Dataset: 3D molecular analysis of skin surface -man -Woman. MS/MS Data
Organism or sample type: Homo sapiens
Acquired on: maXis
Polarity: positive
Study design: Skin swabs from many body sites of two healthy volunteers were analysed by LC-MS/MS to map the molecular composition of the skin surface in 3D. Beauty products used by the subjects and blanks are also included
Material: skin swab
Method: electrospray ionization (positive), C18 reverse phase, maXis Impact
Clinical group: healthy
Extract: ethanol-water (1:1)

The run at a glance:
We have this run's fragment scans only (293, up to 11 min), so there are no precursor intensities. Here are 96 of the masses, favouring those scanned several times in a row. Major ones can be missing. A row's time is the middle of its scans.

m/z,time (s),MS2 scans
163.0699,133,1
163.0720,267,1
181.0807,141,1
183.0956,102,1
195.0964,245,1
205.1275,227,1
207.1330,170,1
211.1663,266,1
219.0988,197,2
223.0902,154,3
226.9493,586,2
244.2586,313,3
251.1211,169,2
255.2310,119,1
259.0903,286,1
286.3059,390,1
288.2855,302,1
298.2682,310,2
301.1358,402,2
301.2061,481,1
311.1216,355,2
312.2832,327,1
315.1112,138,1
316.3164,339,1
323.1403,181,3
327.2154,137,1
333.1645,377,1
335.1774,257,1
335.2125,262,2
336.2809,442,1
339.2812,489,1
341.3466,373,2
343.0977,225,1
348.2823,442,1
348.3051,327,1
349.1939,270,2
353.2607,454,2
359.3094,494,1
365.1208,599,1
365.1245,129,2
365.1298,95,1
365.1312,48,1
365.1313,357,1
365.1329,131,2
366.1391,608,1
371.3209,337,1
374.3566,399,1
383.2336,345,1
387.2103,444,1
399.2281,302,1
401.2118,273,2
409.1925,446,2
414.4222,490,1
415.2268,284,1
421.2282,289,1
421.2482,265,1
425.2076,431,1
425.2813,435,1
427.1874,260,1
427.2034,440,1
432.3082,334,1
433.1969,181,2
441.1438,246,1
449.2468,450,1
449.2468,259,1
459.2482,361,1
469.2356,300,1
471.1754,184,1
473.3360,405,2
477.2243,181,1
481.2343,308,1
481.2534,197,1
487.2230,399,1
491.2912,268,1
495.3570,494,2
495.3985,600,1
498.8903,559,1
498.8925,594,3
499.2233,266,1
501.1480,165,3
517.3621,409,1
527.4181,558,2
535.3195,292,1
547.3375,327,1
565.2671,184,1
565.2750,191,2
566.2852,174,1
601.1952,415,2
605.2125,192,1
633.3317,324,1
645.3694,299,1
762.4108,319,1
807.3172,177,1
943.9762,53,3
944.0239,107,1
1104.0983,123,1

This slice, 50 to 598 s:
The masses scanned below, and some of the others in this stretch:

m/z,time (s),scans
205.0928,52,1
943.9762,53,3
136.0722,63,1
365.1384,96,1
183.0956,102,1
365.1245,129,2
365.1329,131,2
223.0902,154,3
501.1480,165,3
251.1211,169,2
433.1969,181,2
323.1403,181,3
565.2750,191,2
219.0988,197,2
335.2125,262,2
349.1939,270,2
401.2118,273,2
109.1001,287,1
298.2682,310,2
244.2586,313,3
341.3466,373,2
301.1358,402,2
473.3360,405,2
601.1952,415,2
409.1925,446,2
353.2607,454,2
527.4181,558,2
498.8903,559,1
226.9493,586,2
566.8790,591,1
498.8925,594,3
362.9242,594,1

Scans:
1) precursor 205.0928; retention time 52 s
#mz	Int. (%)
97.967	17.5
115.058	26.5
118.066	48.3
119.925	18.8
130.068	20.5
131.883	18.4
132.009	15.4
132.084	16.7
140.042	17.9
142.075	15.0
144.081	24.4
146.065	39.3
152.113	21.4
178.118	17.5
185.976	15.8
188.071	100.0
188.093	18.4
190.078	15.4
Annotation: Best ion formula, uncertain: C6H13N4O4+. A better scan would help confirm this. Some main peaks are unassigned, so the spectrum may be mixed.

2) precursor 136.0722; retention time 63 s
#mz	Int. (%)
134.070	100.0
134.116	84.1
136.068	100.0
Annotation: Best ion formula, uncertain: C6H11NNaO+. Another ion of the same compound would help confirm this.

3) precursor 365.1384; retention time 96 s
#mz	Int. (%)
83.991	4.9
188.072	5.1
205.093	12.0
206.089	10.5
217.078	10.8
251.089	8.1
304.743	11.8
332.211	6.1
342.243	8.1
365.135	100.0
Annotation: Best ion formula, uncertain: C20H22NaO5+. Another ion of the same compound would help confirm this.

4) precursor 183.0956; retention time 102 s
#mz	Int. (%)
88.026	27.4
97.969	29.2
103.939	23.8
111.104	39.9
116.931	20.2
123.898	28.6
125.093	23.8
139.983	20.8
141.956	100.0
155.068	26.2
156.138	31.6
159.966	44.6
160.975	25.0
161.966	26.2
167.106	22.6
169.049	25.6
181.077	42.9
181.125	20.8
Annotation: Likely inorganic or metal-containing ion. A better scan would help confirm this. Estimated probability 0.69.

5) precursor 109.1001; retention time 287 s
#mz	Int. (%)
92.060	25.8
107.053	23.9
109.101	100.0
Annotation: Best ion formula, uncertain: C8H13+. Possibly formed in the source.

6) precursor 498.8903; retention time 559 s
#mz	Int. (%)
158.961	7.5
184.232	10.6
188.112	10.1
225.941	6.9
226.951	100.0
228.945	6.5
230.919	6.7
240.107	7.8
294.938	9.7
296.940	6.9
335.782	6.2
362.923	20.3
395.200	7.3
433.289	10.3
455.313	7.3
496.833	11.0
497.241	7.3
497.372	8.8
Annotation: Likely inorganic or metal-containing ion. Estimated probability 0.65.

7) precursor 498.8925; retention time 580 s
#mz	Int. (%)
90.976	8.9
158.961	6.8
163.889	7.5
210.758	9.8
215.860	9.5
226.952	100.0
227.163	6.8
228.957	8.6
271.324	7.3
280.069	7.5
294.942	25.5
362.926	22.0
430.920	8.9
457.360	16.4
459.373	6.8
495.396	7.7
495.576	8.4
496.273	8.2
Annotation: Likely inorganic or metal-containing ion. A better scan would help confirm this. Estimated probability 0.65.

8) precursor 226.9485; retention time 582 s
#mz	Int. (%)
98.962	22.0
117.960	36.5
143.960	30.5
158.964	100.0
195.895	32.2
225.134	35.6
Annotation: Likely salt cluster ion. Estimated probability 0.65.

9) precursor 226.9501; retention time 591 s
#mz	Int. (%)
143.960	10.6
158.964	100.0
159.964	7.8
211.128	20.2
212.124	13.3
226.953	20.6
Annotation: Likely salt cluster ion. Estimated probability 0.65.

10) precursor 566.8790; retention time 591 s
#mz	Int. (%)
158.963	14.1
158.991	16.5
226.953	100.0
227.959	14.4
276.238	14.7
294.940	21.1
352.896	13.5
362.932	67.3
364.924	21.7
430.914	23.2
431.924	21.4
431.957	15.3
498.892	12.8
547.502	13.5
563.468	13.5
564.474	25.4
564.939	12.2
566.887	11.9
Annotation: Likely inorganic or metal-containing ion. Estimated probability 0.65.

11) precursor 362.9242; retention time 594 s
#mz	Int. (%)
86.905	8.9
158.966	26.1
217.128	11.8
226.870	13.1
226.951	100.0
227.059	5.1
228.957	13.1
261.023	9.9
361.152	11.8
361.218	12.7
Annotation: Likely salt cluster ion. Estimated probability 0.65.

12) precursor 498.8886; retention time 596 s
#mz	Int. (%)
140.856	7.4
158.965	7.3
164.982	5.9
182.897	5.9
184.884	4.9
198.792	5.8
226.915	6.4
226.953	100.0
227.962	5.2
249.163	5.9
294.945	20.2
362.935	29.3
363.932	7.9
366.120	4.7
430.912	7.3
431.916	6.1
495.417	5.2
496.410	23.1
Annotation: Likely inorganic or metal-containing ion. Estimated probability 0.65.

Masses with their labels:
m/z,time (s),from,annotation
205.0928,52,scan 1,tentatively C6H13N4O4+ (the spectrum may be mixed)
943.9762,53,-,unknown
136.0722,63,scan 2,tentatively C6H11NNaO+
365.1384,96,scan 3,tentatively C20H22NaO5+
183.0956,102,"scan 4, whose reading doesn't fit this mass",unknown
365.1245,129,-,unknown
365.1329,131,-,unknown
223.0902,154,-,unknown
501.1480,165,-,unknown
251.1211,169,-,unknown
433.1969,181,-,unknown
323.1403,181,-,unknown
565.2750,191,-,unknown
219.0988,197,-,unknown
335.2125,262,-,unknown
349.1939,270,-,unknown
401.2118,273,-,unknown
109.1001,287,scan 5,tentatively C8H13+
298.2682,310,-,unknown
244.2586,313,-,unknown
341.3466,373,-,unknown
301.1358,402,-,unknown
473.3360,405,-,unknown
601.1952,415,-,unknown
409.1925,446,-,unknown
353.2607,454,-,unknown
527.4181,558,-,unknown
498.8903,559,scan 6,probably an inorganic or metal-containing ion
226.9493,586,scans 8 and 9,probably a salt cluster ion
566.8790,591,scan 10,probably an inorganic or metal-containing ion
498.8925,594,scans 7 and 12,probably an inorganic or metal-containing ion
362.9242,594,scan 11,probably a salt cluster ion